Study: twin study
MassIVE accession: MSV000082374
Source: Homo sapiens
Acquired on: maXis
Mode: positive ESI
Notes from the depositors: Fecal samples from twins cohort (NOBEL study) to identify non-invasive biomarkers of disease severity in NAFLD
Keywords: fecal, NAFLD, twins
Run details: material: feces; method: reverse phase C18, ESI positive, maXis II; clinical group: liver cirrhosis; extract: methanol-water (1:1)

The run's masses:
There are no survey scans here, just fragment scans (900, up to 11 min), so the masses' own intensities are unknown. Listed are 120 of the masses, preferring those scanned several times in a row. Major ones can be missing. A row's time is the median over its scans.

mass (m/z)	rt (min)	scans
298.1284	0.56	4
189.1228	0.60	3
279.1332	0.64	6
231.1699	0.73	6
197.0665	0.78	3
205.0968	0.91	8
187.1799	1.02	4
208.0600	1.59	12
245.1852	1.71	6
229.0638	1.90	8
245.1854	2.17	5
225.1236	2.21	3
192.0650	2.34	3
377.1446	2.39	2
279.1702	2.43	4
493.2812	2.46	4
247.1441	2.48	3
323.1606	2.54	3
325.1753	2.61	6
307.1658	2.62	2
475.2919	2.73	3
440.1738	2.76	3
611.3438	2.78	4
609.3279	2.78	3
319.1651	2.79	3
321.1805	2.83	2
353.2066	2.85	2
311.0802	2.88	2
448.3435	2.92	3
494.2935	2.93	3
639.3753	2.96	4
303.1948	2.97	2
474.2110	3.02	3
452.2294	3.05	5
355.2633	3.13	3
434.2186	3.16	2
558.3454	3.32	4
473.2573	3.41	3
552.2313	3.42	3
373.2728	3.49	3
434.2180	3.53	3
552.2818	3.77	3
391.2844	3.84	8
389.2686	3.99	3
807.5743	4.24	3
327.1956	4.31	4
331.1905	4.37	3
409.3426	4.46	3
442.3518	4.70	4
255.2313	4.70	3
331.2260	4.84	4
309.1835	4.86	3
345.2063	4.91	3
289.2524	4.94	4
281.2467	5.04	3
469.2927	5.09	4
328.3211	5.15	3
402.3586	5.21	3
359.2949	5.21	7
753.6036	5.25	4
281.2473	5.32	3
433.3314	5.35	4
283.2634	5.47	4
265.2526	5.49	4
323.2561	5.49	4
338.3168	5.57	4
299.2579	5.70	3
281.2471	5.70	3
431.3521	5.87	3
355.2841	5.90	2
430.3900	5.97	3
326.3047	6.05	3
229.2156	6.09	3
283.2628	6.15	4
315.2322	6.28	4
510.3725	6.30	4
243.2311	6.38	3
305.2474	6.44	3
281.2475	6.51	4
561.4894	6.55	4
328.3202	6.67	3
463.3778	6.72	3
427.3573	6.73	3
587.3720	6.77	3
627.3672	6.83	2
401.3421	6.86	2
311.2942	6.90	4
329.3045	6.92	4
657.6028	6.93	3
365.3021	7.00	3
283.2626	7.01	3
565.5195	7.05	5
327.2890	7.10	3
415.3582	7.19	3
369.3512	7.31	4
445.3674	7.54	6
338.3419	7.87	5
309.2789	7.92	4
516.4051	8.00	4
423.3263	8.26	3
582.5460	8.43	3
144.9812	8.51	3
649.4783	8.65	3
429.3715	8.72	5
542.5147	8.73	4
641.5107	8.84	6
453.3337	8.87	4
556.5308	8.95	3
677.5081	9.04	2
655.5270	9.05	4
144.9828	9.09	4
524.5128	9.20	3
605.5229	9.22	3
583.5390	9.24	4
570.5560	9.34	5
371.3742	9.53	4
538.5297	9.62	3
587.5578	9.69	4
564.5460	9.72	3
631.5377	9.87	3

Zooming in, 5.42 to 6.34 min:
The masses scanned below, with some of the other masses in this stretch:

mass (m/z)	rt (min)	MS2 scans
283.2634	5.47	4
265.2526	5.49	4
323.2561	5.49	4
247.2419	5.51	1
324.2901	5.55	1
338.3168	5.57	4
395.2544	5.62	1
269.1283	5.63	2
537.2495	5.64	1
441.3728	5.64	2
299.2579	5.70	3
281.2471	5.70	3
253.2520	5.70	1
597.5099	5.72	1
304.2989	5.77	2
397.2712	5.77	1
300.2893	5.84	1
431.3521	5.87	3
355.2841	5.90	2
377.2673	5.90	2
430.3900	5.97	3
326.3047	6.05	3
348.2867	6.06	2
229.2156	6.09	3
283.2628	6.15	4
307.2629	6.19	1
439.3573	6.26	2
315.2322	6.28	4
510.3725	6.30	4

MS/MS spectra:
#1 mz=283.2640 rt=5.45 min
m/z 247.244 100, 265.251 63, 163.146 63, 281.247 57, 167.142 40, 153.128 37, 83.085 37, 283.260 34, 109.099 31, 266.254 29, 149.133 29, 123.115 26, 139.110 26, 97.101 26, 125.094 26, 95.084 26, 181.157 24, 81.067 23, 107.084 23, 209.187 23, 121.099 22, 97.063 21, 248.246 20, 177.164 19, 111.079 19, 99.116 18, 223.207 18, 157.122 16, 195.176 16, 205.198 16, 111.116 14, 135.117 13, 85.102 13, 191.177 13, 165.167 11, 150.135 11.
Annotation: Ion formula C18H35O2+; adduct and structure open. This scan alone may not settle the call.

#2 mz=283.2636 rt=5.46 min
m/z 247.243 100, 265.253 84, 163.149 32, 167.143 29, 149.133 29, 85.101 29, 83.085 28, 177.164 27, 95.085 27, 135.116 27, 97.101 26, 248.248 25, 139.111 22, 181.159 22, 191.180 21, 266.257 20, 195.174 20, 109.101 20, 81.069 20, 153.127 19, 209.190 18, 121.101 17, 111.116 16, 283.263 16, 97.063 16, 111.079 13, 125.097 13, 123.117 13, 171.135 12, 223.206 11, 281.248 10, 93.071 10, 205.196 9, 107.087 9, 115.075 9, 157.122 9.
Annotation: Ion formula C18H35O2+; adduct and structure open. (p = 1.00).
Assigned peaks: 81.069 = C6H9+ | 83.085 = C6H11+ | 85.101 = C6H13+ | 95.085 = C7H11+ | 97.063 = C6H9O+ | 97.101 = C7H13+ | 109.101 = C8H13+ | 111.079 = C7H11O+ | 111.116 = C8H15+ | 115.075 = C6H11O2+ | 121.101 = C9H13+ | 123.117 = C9H15+ | 125.097 = C8H13O+ | 135.116 = C10H15+ | 139.111 = C9H15O+ | 153.127 = C10H17O+ | 157.122 = C9H17O2+ | 167.143 = C11H19O+ | 181.159 = C12H21O+ | 195.174 = C13H23O+ (loss of C5H12O) | 205.196 = C15H25+ | 209.190 = C14H25O+ (loss of C4H10O) | 223.206 = C15H27O+ (loss of C3H8O) | 247.243 = C18H31+ (loss of 2 H2O) | 265.253 = C18H33O+ (loss of H2O) | 283.263 = precursor

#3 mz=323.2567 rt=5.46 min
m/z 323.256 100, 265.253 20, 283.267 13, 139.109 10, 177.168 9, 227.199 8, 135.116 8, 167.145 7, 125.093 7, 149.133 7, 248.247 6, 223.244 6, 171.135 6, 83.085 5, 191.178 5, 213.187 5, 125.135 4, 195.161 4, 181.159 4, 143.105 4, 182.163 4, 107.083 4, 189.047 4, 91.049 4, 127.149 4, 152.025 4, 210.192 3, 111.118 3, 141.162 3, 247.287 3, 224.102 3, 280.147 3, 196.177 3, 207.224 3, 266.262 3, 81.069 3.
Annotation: Ion formula probably C20H35O3+.

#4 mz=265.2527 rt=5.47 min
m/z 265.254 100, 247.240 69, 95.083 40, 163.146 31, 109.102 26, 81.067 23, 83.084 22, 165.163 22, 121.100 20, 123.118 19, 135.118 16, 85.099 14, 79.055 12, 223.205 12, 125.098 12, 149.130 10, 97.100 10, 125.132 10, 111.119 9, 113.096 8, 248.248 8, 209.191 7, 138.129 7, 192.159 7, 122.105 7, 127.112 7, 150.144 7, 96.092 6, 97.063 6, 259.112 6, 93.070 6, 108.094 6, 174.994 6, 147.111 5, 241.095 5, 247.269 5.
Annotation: Mass differences fit H2O to 247.240, C3H6 to 223.205. Small ions: 165.163 C12H21+, 127.112 C8H15O+, 125.132 C9H17+, 121.100 C9H13+, 97.100 C7H13+, 93.070 C7H9+, 79.055 C6H7+. No formula scored well. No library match.

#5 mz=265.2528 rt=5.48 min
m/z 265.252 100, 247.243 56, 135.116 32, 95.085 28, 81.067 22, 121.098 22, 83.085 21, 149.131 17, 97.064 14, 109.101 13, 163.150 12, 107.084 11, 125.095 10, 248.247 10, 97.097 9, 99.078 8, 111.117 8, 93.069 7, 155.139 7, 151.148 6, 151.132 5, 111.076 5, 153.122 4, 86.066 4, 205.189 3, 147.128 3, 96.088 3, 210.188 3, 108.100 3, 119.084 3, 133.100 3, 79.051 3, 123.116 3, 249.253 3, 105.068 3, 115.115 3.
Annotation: Ion formula C18H33O+; adduct and structure open. (p = 1.00). Likely class: Fatty Acyls.
Assigned peaks: 83.085 = C6H11+ | 93.069 = C7H9+ | 95.085 = C7H11+ | 97.064 = C6H9O+ | 107.084 = C8H11+ | 109.101 = C8H13+ | 111.117 = C8H15+ | 123.116 = C9H15+ | 125.095 = C8H13O+ | 133.100 = C10H13+ | 135.116 = C10H15+ | 149.131 = C11H17+ | 151.148 = C11H19+ | 247.243 = C18H31+ (loss of H2O) | 265.252 = precursor

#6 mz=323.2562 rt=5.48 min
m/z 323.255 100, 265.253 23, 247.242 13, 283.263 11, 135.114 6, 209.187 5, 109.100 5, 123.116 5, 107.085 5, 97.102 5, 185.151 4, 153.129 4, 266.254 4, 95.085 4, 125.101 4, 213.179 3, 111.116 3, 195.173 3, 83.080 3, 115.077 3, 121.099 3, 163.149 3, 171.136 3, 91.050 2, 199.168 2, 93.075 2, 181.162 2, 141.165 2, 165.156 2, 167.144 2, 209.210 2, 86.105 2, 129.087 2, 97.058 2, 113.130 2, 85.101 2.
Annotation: Ion formula probably C18H36NaO3+. (p = 0.85).
Assigned peaks: 85.101 = C6H13+ | 95.085 = C7H11+ | 107.085 = C8H11+ | 109.100 = C8H13+ | 111.116 = C8H15+ | 123.116 = C9H15+ | 195.173 = C13H23O+ | 199.168 = C12H23O2+ | 209.187 = C12H26NaO+ | 247.242 = C18H31+ | 265.253 = C18H33O+ | 283.263 = C18H35O2+ (loss of HNaO) | 323.255 = precursor

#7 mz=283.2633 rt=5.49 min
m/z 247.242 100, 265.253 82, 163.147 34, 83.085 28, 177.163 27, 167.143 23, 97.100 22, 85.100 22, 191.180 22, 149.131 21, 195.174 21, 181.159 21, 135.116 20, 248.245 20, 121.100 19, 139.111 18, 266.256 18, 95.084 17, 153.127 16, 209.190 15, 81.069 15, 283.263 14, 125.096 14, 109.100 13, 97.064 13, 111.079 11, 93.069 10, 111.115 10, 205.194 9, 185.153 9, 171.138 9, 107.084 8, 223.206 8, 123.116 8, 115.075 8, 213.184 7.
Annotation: Ion formula C18H35O2+; adduct and structure open. (p = 1.00).
Assigned peaks: 81.069 = C6H9+ | 83.085 = C6H11+ | 85.100 = C6H13+ | 93.069 = C7H9+ | 97.064 = C6H9O+ | 97.100 = C7H13+ | 107.084 = C8H11+ | 109.100 = C8H13+ | 111.079 = C7H11O+ | 111.115 = C8H15+ | 115.075 = C6H11O2+ | 121.100 = C9H13+ | 123.116 = C9H15+ | 125.096 = C8H13O+ | 135.116 = C10H15+ | 139.111 = C9H15O+ | 149.131 = C11H17+ | 153.127 = C10H17O+ | 167.143 = C11H19O+ | 171.138 = C10H19O2+ | 181.159 = C12H21O+ | 185.153 = C11H21O2+ (loss of C7H14) | 195.174 = C13H23O+ (loss of C5H12O) | 205.194 = C15H25+ | 209.190 = C14H25O+ (loss of C4H10O) | 213.184 = C13H25O2+ (loss of C5H10) | 223.206 = C15H27O+ (loss of C3H8O) | 247.242 = C18H31+ (loss of 2 H2O) | 265.253 = C18H33O+ (loss of H2O) | 283.263 = precursor

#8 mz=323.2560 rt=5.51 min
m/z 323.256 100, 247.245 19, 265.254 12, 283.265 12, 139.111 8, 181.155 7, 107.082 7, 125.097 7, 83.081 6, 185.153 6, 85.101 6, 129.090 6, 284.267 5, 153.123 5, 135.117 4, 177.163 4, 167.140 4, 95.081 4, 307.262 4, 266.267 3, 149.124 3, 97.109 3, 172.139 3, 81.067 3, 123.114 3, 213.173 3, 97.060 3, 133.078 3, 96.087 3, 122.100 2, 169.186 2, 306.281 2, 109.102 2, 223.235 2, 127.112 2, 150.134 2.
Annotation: Ion formula probably C20H35O3+. This scan alone may not settle the call.

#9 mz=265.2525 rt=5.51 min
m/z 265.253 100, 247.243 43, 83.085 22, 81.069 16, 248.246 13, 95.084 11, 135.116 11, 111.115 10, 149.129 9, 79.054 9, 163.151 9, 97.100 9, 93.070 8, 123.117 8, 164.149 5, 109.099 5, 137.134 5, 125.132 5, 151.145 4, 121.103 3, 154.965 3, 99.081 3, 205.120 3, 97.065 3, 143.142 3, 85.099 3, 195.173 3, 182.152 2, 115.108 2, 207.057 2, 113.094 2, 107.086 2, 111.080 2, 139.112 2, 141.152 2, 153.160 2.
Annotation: Ion formula C18H33O+; adduct and structure open. (p = 1.00).
Assigned peaks: 79.054 = C6H7+ | 81.069 = C6H9+ | 83.085 = C6H11+ | 93.070 = C7H9+ | 95.084 = C7H11+ | 97.065 = C6H9O+ | 97.100 = C7H13+ | 111.080 = C7H11O+ | 111.115 = C8H15+ | 123.117 = C9H15+ | 125.132 = C9H17+ | 135.116 = C10H15+ | 139.112 = C9H15O+ | 143.142 = C9H19O+ | 195.173 = C13H23O+ (loss of C5H10) | 265.253 = precursor

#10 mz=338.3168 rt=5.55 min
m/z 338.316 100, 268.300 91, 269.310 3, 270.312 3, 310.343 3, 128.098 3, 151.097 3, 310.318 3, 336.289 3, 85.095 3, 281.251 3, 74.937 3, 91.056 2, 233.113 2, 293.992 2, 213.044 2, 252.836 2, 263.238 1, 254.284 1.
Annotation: Ranked ion formulas (unconfirmed): C20H40N3O+, score 0.12. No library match.

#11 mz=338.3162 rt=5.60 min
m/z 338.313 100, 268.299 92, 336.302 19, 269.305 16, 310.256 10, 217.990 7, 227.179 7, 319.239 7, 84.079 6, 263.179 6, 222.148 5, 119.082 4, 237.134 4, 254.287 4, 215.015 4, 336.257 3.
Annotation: Ranked ion formulas (unconfirmed): C20H40N3O+, score 0.31. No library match.

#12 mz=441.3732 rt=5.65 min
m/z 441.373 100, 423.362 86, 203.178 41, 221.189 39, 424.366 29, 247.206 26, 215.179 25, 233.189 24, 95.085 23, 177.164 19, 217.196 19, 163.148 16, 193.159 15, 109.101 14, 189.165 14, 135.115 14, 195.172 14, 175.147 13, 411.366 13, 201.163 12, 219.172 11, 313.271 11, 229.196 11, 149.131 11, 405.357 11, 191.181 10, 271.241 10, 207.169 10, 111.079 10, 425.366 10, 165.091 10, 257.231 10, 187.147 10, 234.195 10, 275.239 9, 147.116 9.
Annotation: Ion formula C30H49O2+; adduct and structure open. (p = 1.00). Likely class: Prenol lipids.
Assigned peaks: 95.085 = C7H11+ | 109.101 = C8H13+ | 147.116 = C11H15+ | 149.131 = C11H17+ | 163.148 = C12H19+ | 165.091 = C10H13O2+ | 175.147 = C13H19+ | 177.164 = C13H21+ | 187.147 = C14H19+ | 193.159 = C13H21O+ | 201.163 = C15H21+ | 203.178 = C15H23+ | 215.179 = C16H23+ | 221.189 = C15H25O+ | 233.189 = C16H25O+ | 271.241 = C20H31+ | 423.362 = C30H47O+ (loss of H2O) | 441.373 = precursor

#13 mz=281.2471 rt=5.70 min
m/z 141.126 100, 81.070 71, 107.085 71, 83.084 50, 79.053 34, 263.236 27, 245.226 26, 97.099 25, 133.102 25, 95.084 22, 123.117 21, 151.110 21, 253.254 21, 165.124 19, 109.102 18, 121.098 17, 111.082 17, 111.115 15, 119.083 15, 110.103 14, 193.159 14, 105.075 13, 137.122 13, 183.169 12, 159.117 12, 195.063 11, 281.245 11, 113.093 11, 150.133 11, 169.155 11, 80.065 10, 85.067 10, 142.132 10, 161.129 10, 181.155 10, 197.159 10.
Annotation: Ion formula C18H33O2+; adduct and structure open. (p = 1.00).
Assigned peaks: 79.053 = C6H7+ | 81.070 = C6H9+ | 107.085 = C8H11+ | 109.102 = C8H13+ | 111.115 = C8H15+ | 123.117 = C9H15+ | 133.102 = C10H13+ | 141.126 = C9H17O+ | 193.159 = C13H21O+ (loss of C5H12O) | 245.226 = C18H29+ (loss of 2 H2O) | 263.236 = C18H31O+ (loss of H2O) | 281.245 = precursor

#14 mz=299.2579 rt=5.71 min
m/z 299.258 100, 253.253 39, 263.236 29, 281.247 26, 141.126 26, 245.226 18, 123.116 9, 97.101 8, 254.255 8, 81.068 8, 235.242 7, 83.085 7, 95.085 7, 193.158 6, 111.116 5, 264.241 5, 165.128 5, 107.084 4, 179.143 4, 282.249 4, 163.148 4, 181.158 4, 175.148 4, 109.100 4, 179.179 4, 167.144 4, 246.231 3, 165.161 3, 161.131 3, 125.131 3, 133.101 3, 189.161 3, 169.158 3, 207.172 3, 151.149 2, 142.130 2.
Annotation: Ion formula C18H35O3+; adduct and structure open. (p = 1.00). Likely class: Fatty Acyls.
Assigned peaks: 83.085 = C6H11+ | 95.085 = C7H11+ | 97.101 = C7H13+ | 109.100 = C8H13+ | 111.116 = C8H15+ | 123.116 = C9H15+ | 133.101 = C10H13+ | 141.126 = C9H17O+ | 161.131 = C12H17+ | 163.148 = C12H19+ | 169.158 = C11H21O+ | 179.179 = C13H23+ | 181.158 = C12H21O+ | 235.242 = C17H31+ (loss of CH2O2 + H2O) | 245.226 = C18H29+ (loss of 3 H2O) | 253.253 = C17H33O+ (loss of CH2O2) | 263.236 = C18H31O+ (loss of 2 H2O) | 281.247 = C18H33O2+ (loss of H2O) | 299.258 = precursor

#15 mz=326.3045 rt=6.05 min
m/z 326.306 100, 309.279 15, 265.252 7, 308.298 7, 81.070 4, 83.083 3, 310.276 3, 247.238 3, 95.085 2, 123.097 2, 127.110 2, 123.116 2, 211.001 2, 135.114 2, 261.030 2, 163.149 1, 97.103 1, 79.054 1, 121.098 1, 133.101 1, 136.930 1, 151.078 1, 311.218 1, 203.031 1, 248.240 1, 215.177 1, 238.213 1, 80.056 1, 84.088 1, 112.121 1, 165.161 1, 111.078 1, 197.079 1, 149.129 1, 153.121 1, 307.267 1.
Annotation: Ion formula C20H40NO2+; adduct and structure open. (p = 1.00).
Assigned peaks: 79.054 = C6H7+ | 81.070 = C6H9+ | 95.085 = C7H11+ | 123.116 = C9H15+ | 133.101 = C10H13+ | 265.252 = C18H33O+ (loss of C2H7NO) | 309.279 = C20H37O2+ (loss of NH3) | 326.306 = precursor

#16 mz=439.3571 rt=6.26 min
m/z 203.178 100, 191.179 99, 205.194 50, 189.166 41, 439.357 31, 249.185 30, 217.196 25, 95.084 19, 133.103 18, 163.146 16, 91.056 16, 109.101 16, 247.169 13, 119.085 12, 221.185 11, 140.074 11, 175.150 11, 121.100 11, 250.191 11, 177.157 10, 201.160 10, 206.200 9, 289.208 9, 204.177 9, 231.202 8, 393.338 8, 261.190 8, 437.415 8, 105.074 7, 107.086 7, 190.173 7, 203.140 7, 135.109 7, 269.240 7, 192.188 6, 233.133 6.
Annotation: Ion formula C30H47O2+; adduct and structure open. (p = 1.00).
Assigned peaks: 107.086 = C8H11+ | 109.101 = C8H13+ | 119.085 = C9H11+ | 121.100 = C9H13+ | 191.179 = C14H23+ | 203.178 = C15H23+ | 205.194 = C15H25+ | 217.196 = C16H25+ | 247.169 = C16H23O2+ | 249.185 = C16H25O2+ | 439.357 = precursor

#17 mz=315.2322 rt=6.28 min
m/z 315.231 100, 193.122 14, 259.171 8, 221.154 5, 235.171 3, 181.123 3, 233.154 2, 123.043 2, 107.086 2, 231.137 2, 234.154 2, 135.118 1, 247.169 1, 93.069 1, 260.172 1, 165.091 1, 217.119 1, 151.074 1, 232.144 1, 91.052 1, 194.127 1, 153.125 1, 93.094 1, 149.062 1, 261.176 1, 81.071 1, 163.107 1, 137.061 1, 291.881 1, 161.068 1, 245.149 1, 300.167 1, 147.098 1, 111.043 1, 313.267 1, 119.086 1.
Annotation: Ion C21H31O2+, likely [M+H]+ of C21H30O2; structure open. (p = 0.94).
Assigned peaks: 93.069 = C7H9+ | 107.086 = C8H11+ | 111.043 = C6H7O2+ | 119.086 = C9H11+ | 123.043 = C7H7O2+ | 151.074 = C9H11O2+ | 165.091 = C10H13O2+ | 181.123 = C11H17O2+ | 193.122 = C12H17O2+ | 221.154 = C14H21O2+ (loss of C7H10) | 231.137 = C15H19O2+ (loss of C6H12) | 233.154 = C15H21O2+ (loss of C6H10) | 247.169 = C16H23O2+ (loss of C5H8) | 315.231 = precursor
Candidates for C21H30O2 [M+H]+, with the chance of each: Cannabidiol, C=C(C)C1CCC(C)=CC1c1c(O)cc(CCCCC)cc1O, p=0.17 | delta9-Tetrahydrocannabinol, CCCCCc1cc(O)c2c(c1)OC(C)(C)C1CCC(C)=CC21, p=0.15 | Abnormal cannabidiol, C=C(C)C1CCC(C)=CC1c1c(O)cc(O)cc1CCCCC, p=0.08 | Isotetrahydrocannabinol, C=C(C)C1CCC2(C)CC1c1c(O)cc(CCCCC)cc1O2, p=0.06 | CC=CC1CCC(C)=CC1c1c(O)cc(CCCCC)cc1O, p=0.04 | other, p=0.50

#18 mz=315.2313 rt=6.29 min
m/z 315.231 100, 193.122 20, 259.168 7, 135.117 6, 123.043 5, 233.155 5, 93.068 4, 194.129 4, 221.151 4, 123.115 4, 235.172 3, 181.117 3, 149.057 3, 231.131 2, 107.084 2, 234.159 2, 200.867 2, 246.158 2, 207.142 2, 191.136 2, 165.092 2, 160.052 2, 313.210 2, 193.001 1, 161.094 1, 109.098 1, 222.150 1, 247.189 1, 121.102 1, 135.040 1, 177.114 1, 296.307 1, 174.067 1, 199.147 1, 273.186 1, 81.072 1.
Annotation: Ion C21H31O2+, likely [M+H]+ of C21H30O2; structure open. This scan alone may not settle the call. (p = 0.92).
Assigned peaks: 123.043 = C7H7O2+ | 135.117 = C10H15+ | 193.122 = C12H17O2+ | 194.129 = C12H18O2+• | 199.147 = C15H19+ | 259.168 = C17H23O2+ (loss of C4H8) | 315.231 = precursor
Candidates for C21H30O2 [M+H]+, with the chance of each: Cannabidiol, C=C(C)C1CCC(C)=CC1c1c(O)cc(CCCCC)cc1O, p=0.15 | delta9-Tetrahydrocannabinol, CCCCCc1cc(O)c2c(c1)OC(C)(C)C1CCC(C)=CC21, p=0.14 | Abnormal cannabidiol, C=C(C)C1CCC(C)=CC1c1c(O)cc(O)cc1CCCCC, p=0.07 | Isotetrahydrocannabinol, C=C(C)C1CCC2(C)CC1c1c(O)cc(CCCCC)cc1O2, p=0.05 | CC=CC1CCC(C)=CC1c1c(O)cc(CCCCC)cc1O, p=0.04 | other, p=0.55

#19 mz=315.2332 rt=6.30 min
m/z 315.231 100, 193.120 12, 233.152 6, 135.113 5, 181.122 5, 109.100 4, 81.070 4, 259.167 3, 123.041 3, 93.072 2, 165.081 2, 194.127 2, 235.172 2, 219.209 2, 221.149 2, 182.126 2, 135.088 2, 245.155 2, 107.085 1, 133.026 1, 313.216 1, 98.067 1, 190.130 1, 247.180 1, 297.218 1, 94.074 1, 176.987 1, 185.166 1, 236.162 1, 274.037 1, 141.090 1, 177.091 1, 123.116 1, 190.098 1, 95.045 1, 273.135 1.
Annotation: Ion formula C21H31O2+; adduct and structure open. (p = 0.97).
Assigned peaks: 81.070 = C6H9+ | 107.085 = C8H11+ | 109.100 = C8H13+ | 123.116 = C9H15+ | 141.090 = C8H13O2+ | 177.091 = C11H13O2+ | 181.122 = C11H17O2+ | 193.120 = C12H17O2+ | 219.209 = C16H27+ (loss of C5H4O2) | 233.152 = C15H21O2+ (loss of C6H10) | 259.167 = C17H23O2+ (loss of C4H8) | 297.218 = C21H29O+ (loss of H2O) | 315.231 = precursor
Candidates for C21H30O2 [M+H]+, with the chance of each: Cannabidiol, C=C(C)C1CCC(C)=CC1c1c(O)cc(CCCCC)cc1O, p=0.36 | delta9-Tetrahydrocannabinol, CCCCCc1cc(O)c2c(c1)OC(C)(C)C1CCC(C)=CC21, p=0.13 | CCCCCc1cc(O)c2c(c1)OC(C)(C)C1CCC=C(C)C21, p=0.03 | other, p=0.48

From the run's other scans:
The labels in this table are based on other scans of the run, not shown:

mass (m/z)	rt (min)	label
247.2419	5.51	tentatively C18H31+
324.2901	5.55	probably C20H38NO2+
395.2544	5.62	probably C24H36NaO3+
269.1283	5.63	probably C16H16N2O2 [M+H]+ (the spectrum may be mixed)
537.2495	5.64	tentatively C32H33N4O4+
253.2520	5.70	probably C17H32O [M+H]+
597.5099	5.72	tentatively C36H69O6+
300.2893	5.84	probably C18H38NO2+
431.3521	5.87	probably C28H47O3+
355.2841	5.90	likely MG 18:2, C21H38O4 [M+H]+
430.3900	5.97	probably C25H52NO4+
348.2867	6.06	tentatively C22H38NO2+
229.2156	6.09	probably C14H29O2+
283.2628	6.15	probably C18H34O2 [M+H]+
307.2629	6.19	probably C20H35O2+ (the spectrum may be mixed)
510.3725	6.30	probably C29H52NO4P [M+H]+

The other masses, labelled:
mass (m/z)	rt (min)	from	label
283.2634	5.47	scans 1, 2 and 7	probably C18H35O2+
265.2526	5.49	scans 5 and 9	C18H33O+
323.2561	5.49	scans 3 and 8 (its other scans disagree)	tentatively C20H35O3+
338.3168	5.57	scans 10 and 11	unknown
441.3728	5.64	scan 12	C30H49O2+
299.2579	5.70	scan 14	C18H35O3+
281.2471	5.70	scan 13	C18H33O2+
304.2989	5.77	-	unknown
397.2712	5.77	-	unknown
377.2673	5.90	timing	probably [M+Na]+ of the molecule that gives 355.2841 (likely MG 18:2)
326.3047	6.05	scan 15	C20H40NO2+
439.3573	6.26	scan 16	C30H47O2+
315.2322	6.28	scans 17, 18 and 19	probably C21H30O2 [M+H]+

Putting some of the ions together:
- At 5.90 min, 2 masses probably come from one molecule, likely MG 18:2 (C21H38O4): 355.2841 [M+H]+ and 377.2673 [M+Na]+.